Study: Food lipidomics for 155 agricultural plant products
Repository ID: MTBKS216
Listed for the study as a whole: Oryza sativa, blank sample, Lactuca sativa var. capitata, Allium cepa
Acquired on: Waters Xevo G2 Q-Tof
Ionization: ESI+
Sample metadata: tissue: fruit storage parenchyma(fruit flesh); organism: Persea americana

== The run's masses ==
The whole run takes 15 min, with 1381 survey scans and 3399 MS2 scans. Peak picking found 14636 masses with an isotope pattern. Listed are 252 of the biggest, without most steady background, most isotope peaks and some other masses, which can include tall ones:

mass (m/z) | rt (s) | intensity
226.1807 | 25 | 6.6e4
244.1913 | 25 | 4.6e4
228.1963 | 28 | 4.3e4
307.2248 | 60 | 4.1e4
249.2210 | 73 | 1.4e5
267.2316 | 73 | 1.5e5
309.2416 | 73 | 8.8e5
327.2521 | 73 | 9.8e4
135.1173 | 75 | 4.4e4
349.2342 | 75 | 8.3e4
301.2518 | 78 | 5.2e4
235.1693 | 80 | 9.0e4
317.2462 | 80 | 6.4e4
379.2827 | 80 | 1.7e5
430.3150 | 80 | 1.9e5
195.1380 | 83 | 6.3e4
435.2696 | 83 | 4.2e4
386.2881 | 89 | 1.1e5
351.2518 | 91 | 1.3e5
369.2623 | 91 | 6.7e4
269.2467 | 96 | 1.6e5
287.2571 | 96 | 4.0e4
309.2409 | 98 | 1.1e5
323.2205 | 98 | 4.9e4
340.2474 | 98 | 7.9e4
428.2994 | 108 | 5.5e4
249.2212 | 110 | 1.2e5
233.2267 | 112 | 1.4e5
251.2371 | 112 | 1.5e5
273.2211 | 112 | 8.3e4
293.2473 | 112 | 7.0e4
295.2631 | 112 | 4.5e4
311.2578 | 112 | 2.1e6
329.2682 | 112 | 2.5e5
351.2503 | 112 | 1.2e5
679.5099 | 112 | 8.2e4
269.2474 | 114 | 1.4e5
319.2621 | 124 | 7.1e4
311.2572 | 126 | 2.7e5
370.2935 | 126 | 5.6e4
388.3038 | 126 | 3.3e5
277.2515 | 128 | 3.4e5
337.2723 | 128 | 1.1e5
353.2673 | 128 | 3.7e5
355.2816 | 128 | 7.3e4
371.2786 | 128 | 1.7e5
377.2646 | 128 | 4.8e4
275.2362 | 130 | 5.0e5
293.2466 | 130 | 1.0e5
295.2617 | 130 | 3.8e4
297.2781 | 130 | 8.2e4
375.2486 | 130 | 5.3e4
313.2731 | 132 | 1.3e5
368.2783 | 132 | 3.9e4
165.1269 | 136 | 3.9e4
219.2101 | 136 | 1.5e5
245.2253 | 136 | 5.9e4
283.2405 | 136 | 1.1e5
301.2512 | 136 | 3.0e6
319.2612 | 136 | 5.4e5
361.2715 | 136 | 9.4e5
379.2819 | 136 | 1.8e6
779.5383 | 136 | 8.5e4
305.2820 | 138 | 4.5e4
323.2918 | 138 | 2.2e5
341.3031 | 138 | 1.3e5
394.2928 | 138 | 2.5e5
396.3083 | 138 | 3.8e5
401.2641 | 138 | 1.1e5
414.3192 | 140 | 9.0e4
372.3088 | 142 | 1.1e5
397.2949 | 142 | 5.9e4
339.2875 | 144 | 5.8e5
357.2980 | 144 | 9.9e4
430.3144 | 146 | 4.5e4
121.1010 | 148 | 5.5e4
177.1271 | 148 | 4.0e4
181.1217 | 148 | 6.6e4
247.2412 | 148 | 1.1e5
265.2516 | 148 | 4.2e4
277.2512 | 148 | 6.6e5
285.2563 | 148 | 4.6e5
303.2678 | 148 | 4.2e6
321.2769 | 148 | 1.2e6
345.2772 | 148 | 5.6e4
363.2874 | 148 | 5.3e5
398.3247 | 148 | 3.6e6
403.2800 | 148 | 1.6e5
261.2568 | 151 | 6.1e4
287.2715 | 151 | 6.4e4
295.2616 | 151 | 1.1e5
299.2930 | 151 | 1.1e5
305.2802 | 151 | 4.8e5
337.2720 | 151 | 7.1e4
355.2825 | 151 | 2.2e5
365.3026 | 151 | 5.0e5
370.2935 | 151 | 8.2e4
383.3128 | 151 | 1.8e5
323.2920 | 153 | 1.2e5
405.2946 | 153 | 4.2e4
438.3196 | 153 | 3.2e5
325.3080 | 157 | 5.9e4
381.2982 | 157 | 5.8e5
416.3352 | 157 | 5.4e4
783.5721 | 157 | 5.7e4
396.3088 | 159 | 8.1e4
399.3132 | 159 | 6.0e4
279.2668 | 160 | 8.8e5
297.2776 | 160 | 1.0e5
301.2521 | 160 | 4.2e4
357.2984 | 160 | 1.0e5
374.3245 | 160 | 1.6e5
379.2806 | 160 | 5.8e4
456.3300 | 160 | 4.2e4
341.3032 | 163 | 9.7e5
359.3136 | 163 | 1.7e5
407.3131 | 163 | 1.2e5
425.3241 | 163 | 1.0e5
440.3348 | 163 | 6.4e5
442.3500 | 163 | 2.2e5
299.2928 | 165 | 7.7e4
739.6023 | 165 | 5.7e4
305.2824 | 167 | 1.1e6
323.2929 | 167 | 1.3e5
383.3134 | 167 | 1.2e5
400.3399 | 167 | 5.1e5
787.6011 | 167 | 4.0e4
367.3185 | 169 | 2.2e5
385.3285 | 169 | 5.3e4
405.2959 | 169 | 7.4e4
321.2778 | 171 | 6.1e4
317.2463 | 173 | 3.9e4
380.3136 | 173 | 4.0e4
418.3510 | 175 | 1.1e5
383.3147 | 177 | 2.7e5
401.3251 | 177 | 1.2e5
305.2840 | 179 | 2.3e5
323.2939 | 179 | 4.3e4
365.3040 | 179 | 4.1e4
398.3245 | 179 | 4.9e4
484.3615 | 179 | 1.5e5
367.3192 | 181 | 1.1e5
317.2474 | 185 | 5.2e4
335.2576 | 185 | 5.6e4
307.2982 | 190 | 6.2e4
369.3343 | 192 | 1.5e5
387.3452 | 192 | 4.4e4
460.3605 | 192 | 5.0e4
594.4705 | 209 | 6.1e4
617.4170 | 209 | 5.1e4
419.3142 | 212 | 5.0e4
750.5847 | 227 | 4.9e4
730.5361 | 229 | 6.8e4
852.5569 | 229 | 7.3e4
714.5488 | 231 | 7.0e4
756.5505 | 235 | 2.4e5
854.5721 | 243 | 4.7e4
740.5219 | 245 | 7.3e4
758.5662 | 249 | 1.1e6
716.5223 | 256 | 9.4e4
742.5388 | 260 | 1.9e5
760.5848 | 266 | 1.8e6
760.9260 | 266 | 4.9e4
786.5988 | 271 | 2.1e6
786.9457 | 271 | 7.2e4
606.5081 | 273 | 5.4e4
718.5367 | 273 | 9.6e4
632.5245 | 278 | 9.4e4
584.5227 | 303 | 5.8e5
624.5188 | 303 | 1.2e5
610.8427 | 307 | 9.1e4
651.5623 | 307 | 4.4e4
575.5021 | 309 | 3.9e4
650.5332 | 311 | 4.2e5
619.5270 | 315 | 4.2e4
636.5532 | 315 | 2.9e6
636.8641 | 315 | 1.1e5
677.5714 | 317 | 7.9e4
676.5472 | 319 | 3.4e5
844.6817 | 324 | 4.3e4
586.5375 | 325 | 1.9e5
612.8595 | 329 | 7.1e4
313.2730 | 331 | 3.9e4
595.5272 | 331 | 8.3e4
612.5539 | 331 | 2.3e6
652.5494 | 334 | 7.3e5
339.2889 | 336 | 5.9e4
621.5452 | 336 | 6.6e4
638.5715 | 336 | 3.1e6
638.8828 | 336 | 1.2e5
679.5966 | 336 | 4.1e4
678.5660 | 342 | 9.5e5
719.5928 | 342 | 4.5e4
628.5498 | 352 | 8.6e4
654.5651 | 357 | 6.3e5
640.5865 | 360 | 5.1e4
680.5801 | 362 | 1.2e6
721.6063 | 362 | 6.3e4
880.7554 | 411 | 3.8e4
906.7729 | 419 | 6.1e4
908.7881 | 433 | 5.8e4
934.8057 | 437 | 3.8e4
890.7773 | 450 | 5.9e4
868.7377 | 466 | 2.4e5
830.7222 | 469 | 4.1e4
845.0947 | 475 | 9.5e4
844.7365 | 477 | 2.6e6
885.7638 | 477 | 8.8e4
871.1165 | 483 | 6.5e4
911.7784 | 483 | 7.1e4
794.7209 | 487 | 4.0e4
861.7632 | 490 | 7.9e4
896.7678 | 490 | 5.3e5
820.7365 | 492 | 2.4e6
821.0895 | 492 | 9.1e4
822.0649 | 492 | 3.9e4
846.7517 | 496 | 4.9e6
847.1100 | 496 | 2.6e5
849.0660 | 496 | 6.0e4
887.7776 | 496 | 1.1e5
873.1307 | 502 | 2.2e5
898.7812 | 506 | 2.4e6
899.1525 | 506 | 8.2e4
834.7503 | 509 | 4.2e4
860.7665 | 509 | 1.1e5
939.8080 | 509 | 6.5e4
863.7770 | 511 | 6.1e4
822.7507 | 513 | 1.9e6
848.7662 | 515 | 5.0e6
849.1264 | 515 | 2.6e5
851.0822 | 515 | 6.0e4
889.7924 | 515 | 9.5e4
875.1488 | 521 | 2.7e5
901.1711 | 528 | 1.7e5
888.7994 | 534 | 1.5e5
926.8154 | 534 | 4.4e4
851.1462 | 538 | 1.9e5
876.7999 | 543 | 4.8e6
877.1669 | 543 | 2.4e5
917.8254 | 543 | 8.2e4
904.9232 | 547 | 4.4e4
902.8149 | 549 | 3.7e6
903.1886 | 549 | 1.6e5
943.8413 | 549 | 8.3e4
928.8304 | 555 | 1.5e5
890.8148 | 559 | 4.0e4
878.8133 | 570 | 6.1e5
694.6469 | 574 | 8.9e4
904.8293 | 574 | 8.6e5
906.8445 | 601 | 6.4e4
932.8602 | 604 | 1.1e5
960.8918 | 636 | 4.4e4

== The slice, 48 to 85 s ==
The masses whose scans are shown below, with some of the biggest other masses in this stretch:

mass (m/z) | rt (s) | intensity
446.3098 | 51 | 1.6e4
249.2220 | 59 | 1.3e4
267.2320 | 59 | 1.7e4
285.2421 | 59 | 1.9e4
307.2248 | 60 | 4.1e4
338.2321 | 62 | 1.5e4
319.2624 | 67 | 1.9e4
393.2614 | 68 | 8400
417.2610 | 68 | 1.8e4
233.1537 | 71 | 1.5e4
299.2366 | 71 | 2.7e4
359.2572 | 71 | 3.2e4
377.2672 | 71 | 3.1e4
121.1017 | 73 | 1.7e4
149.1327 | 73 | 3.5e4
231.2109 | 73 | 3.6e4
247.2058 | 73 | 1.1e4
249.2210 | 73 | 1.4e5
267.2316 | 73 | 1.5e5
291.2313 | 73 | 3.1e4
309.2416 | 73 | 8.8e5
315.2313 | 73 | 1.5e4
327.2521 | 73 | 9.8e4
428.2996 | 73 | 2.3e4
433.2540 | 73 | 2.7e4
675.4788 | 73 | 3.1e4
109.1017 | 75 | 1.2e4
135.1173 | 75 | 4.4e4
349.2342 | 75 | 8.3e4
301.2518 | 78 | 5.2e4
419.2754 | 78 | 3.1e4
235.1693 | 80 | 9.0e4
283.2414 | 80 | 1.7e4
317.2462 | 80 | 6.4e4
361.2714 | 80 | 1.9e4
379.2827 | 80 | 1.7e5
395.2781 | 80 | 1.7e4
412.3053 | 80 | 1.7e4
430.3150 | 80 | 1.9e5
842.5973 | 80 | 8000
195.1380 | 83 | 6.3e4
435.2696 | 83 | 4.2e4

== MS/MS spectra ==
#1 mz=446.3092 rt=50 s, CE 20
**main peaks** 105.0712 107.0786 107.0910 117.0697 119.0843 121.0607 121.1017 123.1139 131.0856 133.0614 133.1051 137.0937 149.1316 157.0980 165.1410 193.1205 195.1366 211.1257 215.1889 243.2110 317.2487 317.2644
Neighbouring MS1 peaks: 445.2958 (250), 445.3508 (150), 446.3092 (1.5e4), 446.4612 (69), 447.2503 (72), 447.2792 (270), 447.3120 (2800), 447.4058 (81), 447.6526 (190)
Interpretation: Fragments with one fitting formula: 131.0856 C10H11+, 117.0697 C9H9+. Formula: undetermined. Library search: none.

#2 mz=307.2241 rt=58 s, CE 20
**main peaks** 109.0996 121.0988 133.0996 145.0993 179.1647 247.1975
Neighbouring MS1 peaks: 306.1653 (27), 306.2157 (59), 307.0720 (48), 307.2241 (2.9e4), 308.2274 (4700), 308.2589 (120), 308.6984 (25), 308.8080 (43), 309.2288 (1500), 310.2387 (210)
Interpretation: The ion is C19H31O3+. A better scan would help confirm this. Much of the strong signal is not assigned to this ion.

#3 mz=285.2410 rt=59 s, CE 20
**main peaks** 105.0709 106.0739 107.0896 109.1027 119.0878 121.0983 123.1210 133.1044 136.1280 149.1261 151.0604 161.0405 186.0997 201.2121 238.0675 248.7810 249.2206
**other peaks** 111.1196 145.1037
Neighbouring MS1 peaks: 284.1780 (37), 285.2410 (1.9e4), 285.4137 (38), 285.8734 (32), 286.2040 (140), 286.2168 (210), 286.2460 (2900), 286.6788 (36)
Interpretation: Ion formula probably C17H33O3+. A better scan would help confirm this. Much of the strong signal is not assigned to this ion.

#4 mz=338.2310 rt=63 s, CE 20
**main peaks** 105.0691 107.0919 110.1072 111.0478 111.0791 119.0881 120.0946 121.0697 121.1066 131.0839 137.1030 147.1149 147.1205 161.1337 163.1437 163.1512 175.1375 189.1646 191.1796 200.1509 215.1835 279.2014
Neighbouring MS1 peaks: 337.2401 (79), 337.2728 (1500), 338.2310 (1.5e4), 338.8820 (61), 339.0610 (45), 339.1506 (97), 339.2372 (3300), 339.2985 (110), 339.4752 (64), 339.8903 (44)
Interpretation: Ion formula probably C19H32NO4+. Much of the strong signal is not assigned to this ion.

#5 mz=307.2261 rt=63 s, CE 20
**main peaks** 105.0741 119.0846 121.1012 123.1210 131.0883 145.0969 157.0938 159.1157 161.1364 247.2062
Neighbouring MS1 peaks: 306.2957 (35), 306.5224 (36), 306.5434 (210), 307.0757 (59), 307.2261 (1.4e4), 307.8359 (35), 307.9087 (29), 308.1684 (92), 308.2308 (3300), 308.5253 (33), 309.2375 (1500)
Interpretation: The ion is C19H31O3+.
Possible structures for C19H30O3 [M+H]+ (probability): Oxandrolone, CC12COC(=O)CC1CCC1C2CCC2(C)C1CCC2(C)O (0.47) | Hippolachnin A, CCC1CC2(CC)OC(=CC(=O)OC)C3(CC)C(CC)C1C23 (0.06) | none of these (0.47)
Peak formulas, by exact mass: 119.0846 C9H11+ | 247.2062 C17H27O+ (C2H4O2 lost)

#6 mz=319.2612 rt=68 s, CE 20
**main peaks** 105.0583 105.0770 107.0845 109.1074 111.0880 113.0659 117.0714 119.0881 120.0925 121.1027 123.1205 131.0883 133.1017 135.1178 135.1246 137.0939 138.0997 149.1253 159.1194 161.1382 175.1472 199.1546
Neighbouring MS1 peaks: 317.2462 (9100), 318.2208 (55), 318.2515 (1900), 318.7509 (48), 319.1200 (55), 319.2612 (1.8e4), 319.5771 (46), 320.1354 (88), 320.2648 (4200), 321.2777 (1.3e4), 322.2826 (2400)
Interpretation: Ion formula probably C21H35O2+. Much of the strong signal is not assigned to this ion.

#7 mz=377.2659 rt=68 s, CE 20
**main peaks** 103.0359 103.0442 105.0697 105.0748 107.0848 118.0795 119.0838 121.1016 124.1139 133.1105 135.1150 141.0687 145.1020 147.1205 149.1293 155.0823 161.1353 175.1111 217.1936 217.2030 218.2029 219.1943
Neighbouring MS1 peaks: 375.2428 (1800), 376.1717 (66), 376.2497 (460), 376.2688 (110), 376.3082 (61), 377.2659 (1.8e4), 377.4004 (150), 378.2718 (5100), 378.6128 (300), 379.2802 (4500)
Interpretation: The ion is C23H37O4+. A better scan would help confirm this. Much of the strong signal is not assigned to this ion.

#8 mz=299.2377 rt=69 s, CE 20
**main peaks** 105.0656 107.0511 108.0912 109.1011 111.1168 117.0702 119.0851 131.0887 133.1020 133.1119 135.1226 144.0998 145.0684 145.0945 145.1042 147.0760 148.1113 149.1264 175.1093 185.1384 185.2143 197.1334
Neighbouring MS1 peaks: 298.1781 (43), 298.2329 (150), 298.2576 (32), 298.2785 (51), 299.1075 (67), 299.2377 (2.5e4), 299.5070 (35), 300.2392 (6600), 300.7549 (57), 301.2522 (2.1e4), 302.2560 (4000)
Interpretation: Ion formula probably C21H31O+. A better scan would help confirm this. Much of the strong signal is not assigned to this ion.

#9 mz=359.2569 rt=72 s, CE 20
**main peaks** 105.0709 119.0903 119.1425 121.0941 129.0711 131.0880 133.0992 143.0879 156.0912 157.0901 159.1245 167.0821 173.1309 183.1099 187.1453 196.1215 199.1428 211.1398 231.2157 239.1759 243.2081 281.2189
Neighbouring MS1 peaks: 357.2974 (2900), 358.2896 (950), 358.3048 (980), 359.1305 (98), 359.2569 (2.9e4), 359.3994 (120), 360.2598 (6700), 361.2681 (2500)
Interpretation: Ion formula probably C23H35O3+. Much of the strong signal is not assigned to this ion.

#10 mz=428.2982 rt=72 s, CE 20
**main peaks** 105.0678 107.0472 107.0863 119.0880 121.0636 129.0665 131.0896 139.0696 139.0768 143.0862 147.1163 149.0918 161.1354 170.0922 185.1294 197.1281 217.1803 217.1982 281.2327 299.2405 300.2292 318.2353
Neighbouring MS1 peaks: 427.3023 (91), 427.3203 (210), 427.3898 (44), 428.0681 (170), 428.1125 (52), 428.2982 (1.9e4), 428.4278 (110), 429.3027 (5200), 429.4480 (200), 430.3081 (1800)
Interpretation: Fragments with one fitting formula: 149.0918 C5H13N2O3+, 147.1163 C11H15+, 143.0862 C11H11+, 107.0863 C8H11+. Formula: undetermined. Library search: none.

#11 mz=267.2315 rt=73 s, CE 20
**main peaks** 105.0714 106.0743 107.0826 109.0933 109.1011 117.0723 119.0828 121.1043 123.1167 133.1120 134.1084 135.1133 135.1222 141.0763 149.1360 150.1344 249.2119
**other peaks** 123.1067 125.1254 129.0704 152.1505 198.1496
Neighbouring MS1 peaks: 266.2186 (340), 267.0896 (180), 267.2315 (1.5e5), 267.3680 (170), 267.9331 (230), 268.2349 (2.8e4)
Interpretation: Ion formula probably C17H31O2+. Much of the strong signal is not assigned to this ion.

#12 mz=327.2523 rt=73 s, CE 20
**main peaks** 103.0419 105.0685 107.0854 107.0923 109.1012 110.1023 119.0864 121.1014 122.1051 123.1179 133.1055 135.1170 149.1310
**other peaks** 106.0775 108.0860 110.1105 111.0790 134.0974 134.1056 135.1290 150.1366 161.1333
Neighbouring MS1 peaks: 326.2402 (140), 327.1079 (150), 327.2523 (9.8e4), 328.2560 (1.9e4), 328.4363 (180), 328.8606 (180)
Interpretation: The ion is C19H35O4+.
Peak formulas, by exact mass: 107.0854 C8H11+ | 109.1012 C8H13+ | 119.0864 C9H11+ | 161.1333 C12H17+

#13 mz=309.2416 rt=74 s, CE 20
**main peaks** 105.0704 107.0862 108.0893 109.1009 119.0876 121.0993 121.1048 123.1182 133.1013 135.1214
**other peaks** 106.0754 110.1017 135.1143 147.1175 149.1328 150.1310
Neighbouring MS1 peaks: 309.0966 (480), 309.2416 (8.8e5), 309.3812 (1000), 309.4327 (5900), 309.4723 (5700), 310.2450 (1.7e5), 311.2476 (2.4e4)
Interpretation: Ion formula probably C19H33O3+. A better scan would help confirm this.
Possible structures for C19H32O3 [M+H]+ (probability): CC12CCC3C(CCC4CC(O)CCC43C)C1CCC(O)O2 (0.08) | CC12CCC(O)CC1CCC1C2CCC2(C)C(O)C(O)CC12 (0.06) | none of these (0.86)
Peak formulas, by exact mass: 105.0704 C8H9+ | 107.0862 C8H11+ | 109.1009 C8H13+ | 133.1013 C10H13+ | 147.1175 C11H15+ | 149.1328 C11H17+

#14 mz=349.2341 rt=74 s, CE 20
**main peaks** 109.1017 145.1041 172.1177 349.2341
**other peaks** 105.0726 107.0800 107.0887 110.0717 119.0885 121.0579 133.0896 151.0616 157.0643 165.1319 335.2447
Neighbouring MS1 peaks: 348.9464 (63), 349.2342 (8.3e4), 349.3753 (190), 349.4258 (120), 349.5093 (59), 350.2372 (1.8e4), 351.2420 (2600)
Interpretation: The ion is C19H34NaO4+. This ion alone may not settle the call.

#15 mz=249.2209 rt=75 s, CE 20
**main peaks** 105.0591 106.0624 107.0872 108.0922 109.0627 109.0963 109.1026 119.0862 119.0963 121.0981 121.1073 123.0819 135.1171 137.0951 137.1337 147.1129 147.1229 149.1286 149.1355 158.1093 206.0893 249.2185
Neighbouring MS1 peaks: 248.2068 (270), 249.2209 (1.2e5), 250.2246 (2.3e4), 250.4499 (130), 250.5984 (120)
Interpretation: Fragments with one fitting formula: 119.0862 C9H11+. Formula: undetermined. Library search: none.

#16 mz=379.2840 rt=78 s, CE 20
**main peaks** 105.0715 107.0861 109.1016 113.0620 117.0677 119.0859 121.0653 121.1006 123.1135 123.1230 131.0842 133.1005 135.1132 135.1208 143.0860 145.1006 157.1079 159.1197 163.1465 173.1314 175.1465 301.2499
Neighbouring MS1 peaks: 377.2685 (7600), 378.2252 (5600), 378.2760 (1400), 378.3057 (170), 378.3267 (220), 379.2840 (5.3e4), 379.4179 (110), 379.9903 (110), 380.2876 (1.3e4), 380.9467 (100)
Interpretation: The ion is C23H39O4+.
Peak formulas, by exact mass: 107.0861 C8H11+ | 109.1016 C8H13+ | 119.0859 C9H11+ | 121.0653 C8H9O+ | 133.1005 C10H13+ | 143.0860 C11H11+ | 145.1006 C11H13+ | 173.1314 C13H17+

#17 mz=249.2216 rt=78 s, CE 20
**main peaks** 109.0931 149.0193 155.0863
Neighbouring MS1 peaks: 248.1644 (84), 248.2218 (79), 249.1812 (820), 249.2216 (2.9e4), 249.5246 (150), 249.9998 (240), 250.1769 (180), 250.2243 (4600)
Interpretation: Ion formula probably C17H29O+. This ion alone may not settle the call. Much of the strong signal is not assigned to this ion.

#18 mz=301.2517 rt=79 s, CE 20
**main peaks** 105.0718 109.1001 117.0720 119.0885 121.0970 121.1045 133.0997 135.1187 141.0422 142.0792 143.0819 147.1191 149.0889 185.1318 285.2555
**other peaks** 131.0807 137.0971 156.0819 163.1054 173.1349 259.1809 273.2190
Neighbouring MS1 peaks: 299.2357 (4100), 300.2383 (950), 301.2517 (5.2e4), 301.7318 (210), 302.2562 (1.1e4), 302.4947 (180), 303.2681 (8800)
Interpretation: Ion formula probably C21H33O+. A better scan would help confirm this. Much of the strong signal is not assigned to this ion.

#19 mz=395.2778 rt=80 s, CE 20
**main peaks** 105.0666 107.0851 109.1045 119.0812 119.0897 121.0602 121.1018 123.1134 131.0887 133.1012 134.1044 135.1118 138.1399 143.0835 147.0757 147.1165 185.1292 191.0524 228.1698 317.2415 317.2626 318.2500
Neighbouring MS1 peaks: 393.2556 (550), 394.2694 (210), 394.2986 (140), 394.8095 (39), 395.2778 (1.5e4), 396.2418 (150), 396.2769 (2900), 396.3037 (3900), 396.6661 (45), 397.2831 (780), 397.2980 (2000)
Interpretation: Ion formula probably C23H39O5+. Much of the strong signal is not assigned to this ion.

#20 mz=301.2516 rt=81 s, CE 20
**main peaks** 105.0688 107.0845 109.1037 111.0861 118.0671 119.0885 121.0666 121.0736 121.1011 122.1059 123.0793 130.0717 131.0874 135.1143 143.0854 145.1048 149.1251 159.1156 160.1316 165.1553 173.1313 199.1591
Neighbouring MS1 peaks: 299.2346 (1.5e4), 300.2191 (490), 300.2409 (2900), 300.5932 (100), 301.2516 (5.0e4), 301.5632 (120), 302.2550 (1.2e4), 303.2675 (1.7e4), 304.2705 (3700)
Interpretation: Ion formula probably C21H33O+. Much of the strong signal is not assigned to this ion.

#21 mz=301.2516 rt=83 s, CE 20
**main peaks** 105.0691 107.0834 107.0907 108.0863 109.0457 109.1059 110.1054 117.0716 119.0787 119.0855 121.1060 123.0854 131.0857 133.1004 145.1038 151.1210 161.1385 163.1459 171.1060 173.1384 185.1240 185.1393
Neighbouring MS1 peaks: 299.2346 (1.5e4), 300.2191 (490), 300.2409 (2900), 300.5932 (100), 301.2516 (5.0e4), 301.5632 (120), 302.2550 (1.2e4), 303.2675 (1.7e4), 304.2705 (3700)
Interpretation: Ion formula probably C21H33O+. May be an in-source fragment. Much of the strong signal is not assigned to this ion.

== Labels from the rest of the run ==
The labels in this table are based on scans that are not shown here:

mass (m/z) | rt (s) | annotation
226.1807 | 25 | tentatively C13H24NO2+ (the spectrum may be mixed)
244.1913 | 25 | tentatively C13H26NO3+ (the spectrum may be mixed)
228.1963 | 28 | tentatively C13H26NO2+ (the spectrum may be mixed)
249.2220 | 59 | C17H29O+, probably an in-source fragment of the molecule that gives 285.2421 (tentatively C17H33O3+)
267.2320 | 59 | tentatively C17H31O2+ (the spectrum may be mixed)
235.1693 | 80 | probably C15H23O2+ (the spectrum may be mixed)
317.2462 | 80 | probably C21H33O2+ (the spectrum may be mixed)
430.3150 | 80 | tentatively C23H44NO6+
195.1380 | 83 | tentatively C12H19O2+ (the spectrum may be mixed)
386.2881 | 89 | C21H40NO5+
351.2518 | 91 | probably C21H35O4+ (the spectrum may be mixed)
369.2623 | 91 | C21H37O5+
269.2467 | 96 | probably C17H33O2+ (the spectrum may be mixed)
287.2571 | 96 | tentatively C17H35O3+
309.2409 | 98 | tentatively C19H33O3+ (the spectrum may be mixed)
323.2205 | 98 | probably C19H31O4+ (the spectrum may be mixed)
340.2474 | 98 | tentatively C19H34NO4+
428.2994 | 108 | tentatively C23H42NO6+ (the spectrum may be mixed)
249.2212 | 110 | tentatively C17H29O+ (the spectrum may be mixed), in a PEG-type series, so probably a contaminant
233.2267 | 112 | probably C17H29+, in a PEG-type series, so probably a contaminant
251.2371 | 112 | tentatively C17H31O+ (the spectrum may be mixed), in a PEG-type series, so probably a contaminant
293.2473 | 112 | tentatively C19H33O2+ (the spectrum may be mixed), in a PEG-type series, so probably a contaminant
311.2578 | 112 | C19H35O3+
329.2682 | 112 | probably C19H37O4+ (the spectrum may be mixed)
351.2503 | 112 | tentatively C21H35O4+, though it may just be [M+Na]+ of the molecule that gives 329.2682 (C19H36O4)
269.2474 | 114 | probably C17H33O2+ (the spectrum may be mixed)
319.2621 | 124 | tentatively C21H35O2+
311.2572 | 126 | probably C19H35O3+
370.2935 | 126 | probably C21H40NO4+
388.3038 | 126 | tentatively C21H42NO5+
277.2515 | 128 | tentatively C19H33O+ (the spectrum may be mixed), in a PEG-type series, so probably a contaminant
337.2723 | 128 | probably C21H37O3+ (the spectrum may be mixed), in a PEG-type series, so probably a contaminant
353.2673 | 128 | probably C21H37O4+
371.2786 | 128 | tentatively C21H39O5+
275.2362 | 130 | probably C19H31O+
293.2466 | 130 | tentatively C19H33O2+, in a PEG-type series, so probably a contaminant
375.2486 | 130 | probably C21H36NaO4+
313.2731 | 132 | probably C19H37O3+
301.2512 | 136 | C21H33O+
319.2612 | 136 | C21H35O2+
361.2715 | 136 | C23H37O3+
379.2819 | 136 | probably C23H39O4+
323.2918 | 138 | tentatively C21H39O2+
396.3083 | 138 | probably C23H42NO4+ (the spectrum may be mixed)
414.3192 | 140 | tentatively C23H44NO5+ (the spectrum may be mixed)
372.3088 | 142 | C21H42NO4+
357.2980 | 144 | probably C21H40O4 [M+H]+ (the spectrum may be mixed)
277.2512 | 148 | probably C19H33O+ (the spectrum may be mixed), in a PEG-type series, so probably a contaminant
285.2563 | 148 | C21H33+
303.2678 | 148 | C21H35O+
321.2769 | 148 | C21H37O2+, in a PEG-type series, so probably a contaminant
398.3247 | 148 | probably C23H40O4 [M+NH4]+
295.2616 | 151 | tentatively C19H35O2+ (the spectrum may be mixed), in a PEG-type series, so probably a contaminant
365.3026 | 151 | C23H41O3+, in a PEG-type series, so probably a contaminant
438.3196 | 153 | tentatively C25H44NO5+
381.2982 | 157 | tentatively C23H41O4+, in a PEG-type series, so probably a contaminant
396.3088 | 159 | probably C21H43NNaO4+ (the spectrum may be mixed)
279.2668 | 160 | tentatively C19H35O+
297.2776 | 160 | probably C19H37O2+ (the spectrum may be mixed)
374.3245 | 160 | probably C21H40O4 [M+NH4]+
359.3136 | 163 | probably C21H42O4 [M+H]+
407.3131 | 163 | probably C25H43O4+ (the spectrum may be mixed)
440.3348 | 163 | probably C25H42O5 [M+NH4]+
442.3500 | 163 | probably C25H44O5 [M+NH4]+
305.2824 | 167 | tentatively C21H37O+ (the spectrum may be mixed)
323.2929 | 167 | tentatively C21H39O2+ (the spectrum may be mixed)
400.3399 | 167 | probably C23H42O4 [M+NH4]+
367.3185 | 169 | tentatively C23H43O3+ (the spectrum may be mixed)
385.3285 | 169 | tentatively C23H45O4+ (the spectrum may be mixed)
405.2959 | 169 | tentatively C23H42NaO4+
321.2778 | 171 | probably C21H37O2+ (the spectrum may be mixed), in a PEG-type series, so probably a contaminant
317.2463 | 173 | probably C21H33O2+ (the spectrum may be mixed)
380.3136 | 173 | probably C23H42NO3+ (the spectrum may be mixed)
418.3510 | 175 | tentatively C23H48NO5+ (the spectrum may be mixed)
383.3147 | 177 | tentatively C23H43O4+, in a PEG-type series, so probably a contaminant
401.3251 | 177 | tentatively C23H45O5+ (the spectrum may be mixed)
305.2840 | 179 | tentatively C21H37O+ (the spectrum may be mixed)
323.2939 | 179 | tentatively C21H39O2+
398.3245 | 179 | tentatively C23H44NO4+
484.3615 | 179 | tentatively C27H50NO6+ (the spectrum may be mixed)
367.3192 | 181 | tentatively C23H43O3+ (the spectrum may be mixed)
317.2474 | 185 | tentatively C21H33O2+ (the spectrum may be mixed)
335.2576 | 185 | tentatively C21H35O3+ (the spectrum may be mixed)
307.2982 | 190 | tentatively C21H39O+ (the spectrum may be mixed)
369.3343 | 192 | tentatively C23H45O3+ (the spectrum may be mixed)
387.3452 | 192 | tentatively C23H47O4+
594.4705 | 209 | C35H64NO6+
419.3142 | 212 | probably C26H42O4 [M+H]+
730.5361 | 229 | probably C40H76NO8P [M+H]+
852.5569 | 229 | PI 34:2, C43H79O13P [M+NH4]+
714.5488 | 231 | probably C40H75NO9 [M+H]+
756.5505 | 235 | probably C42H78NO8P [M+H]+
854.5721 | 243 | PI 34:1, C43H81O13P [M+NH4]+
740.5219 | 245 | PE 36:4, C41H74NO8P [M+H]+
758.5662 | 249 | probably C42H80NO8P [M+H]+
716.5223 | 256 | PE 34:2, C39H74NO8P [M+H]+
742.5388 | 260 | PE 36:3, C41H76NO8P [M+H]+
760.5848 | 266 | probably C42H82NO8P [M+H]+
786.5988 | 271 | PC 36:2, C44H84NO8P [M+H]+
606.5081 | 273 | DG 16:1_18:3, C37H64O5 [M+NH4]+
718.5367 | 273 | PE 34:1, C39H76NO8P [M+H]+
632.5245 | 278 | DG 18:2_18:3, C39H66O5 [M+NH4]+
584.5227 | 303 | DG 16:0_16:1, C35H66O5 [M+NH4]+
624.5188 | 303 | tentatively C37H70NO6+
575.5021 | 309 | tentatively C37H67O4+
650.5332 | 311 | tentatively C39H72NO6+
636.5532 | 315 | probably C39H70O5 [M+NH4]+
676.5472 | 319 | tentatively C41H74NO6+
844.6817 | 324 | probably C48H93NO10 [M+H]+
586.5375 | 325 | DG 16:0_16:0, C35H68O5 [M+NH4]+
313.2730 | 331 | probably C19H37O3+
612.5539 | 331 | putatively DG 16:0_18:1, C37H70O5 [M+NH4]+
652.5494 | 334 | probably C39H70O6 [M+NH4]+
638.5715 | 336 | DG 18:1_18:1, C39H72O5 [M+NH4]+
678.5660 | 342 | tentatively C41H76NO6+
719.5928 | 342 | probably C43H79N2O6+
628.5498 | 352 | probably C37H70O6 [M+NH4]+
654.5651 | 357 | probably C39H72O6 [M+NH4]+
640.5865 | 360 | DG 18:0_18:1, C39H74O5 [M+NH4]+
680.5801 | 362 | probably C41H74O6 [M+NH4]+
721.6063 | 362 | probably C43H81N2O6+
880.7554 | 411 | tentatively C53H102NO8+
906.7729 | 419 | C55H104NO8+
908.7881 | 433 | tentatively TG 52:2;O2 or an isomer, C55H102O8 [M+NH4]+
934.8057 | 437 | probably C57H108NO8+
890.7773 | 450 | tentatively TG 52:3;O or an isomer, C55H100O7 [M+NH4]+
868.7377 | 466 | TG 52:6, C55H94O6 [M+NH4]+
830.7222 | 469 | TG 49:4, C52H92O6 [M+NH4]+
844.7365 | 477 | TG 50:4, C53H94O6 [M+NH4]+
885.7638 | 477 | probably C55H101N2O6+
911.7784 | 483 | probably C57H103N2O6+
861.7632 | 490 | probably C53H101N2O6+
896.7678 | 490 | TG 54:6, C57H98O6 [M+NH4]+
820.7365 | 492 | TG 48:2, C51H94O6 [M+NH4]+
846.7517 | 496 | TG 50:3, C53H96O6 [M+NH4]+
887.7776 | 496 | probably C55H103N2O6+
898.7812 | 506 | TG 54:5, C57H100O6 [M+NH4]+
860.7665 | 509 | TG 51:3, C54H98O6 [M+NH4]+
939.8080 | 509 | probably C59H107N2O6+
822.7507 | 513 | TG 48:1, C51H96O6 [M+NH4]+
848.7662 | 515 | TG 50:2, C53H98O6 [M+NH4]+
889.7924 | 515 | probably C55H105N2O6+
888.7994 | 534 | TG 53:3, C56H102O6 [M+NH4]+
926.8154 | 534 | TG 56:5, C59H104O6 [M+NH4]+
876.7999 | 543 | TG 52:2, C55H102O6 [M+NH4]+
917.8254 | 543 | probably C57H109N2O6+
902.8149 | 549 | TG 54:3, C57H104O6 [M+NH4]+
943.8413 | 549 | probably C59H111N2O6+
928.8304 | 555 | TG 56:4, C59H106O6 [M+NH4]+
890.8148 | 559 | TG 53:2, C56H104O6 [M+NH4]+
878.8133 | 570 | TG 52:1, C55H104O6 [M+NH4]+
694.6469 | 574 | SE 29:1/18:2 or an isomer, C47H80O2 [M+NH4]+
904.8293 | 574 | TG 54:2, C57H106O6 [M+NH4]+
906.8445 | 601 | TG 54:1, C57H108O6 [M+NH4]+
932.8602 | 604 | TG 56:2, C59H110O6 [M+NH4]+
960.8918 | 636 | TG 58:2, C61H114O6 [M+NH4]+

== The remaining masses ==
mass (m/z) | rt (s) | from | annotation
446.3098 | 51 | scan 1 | unlabelled
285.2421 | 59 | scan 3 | tentatively C17H33O3+ (the spectrum may be mixed)
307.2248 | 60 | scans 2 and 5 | probably C19H31O3+ (the spectrum may be mixed)
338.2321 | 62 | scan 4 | tentatively C19H32NO4+ (the spectrum may be mixed)
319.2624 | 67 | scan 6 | tentatively C21H35O2+ (the spectrum may be mixed)
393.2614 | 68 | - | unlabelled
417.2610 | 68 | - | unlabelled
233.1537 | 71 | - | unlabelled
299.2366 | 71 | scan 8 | tentatively C21H31O+ (the spectrum may be mixed)
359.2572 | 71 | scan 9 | tentatively C23H35O3+ (the spectrum may be mixed)
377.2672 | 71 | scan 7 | probably C23H37O4+ (the spectrum may be mixed)
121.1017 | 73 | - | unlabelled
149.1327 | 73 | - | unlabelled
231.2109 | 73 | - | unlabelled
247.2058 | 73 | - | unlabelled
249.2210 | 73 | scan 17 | tentatively C17H29O+ (the spectrum may be mixed)
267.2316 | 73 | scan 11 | tentatively C17H31O2+ (the spectrum may be mixed)
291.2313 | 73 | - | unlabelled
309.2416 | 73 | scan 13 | tentatively C19H33O3+
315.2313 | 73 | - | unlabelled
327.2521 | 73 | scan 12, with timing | probably [M+H]+ of the molecule that gives 349.2342 (C19H34O4)
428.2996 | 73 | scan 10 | unlabelled
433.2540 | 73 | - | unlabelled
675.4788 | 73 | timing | probably [2M+Na]+ of the molecule that gives 349.2342 (C19H34O4)
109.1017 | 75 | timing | probably an in-source fragment of the molecule that gives 349.2342 (C19H34O4)
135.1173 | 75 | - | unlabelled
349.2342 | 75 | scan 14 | probably C19H34NaO4+, which with 327.2521, 675.4788 and 109.1017 fits [M+Na]+ of C19H34O4
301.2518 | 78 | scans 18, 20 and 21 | tentatively C21H33O+ (the spectrum may be mixed)
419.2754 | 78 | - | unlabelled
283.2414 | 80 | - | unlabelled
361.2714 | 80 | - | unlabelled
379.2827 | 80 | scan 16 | C23H39O4+
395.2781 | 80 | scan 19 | tentatively C23H39O5+ (the spectrum may be mixed)
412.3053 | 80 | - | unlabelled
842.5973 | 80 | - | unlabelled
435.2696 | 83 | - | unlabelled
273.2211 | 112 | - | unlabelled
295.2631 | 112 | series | likely a PEG-type polymer or detergent, one of a series with steps of C2H4O
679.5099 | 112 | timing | probably [2M+Na]+ of the molecule that gives 329.2682 (C19H36O4)
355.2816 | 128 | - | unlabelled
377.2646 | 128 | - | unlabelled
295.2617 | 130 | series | likely a PEG-type polymer or detergent, one of a series with steps of C2H4O
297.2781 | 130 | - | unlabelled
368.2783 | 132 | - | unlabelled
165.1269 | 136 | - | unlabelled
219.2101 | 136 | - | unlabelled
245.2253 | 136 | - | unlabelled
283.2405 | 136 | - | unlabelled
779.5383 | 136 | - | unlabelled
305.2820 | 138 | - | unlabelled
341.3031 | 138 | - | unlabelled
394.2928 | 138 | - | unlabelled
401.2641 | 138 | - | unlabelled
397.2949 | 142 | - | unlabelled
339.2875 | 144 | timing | probably [M+H-H2O]+ of the molecule that gives 357.2980 (C21H40O4)
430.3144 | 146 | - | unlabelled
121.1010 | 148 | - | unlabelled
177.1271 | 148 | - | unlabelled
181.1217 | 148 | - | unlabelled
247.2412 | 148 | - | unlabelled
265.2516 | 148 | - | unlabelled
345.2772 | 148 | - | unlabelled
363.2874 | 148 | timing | probably [M+H-H2O]+ of the molecule that gives 398.3247 (C23H40O4)
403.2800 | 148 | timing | probably [M+Na]+ of the molecule that gives 398.3247 (C23H40O4)
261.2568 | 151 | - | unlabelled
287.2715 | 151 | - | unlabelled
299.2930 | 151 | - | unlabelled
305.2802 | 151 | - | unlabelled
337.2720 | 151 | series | likely a PEG-type polymer or detergent, one of a series with steps of C2H4O
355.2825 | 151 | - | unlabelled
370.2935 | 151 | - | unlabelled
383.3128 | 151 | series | likely a PEG-type polymer or detergent, one of a series with steps of C2H4O
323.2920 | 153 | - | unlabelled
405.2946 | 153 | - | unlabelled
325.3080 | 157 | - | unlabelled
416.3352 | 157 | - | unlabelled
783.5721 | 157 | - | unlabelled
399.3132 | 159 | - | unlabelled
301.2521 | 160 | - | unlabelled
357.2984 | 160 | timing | probably [M+H]+ of the molecule that gives 374.3245 (C21H40O4)
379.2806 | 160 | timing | probably [M+Na]+ of the molecule that gives 374.3245 (C21H40O4)
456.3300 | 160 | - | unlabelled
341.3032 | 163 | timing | probably [M+H-H2O]+ of the molecule that gives 359.3136 (C21H42O4)
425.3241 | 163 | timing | probably [M+H]+ of the molecule that gives 442.3500 (C25H44O5)
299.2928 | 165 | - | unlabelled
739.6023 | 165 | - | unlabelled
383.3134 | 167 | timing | probably [M+H]+ of the molecule that gives 400.3399 (C23H42O4)
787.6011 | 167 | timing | probably [2M+Na]+ of the molecule that gives 400.3399 (C23H42O4)
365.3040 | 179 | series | likely a PEG-type polymer or detergent, one of a series with steps of C2H4O
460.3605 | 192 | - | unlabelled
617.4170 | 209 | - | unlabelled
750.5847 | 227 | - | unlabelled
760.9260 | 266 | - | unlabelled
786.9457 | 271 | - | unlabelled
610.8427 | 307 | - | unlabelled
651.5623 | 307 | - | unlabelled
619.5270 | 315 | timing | probably [M+H]+ of the molecule that gives 636.5532 (C39H70O5)
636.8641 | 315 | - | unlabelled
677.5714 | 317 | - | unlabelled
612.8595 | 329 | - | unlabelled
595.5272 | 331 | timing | probably [M+H]+ of the molecule that gives 612.5539 (putatively DG 16:0_18:1)
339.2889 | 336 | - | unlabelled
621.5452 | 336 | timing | probably [M+H]+ of the molecule that gives 638.5715 (DG 18:1_18:1)
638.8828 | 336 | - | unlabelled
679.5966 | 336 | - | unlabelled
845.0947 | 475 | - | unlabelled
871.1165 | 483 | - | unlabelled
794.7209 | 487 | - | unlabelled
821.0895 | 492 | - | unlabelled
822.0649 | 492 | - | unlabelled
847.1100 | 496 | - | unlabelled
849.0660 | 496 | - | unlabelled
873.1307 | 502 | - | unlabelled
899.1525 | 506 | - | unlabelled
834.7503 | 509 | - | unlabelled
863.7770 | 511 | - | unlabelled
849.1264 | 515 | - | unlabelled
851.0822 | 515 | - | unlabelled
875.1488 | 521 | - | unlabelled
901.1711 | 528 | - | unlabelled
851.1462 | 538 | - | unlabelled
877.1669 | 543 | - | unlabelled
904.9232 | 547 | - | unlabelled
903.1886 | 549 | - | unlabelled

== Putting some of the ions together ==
- At 75 s, 4 masses probably come from one molecule, C19H34O4: 349.2342 [M+Na]+, 327.2521 [M+H]+, 675.4788 [2M+Na]+ and 109.1017 fragment.
- At 112 s, 2 masses probably come from one molecule, C19H36O4: 329.2682 [M+H]+ and 679.5099 [2M+Na]+.
- At 144 s, 2 masses probably come from one molecule, C21H40O4: 357.2980 [M+H]+ and 339.2875 [M+H-H2O]+.
- At 148 s, 3 masses probably come from one molecule, C23H40O4: 398.3247 [M+NH4]+, 403.2800 [M+Na]+ and 363.2874 [M+H-H2O]+.
- At 160 s, 3 masses probably come from one molecule, C21H40O4: 374.3245 [M+NH4]+, 357.2984 [M+H]+ and 379.2806 [M+Na]+.
- At 163 s, 2 masses probably come from one molecule, C25H44O5: 442.3500 [M+NH4]+ and 425.3241 [M+H]+.
- At 163 s, 2 masses probably come from one molecule, C21H42O4: 359.3136 [M+H]+ and 341.3032 [M+H-H2O]+.
- At 167 s, 3 masses probably come from one molecule, C23H42O4: 400.3399 [M+NH4]+, 383.3134 [M+H]+ and 787.6011 [2M+Na]+.
- At 315 s, 2 masses probably come from one molecule, C39H70O5: 636.5532 [M+NH4]+ and 619.5270 [M+H]+.
- At 331 s, 2 masses probably come from one molecule, putatively DG 16:0_18:1 (C37H70O5): 612.5539 [M+NH4]+ and 595.5272 [M+H]+.
- At 336 s, 2 masses probably come from one molecule, DG 18:1_18:1 (C39H72O5): 638.5715 [M+NH4]+ and 621.5452 [M+H]+.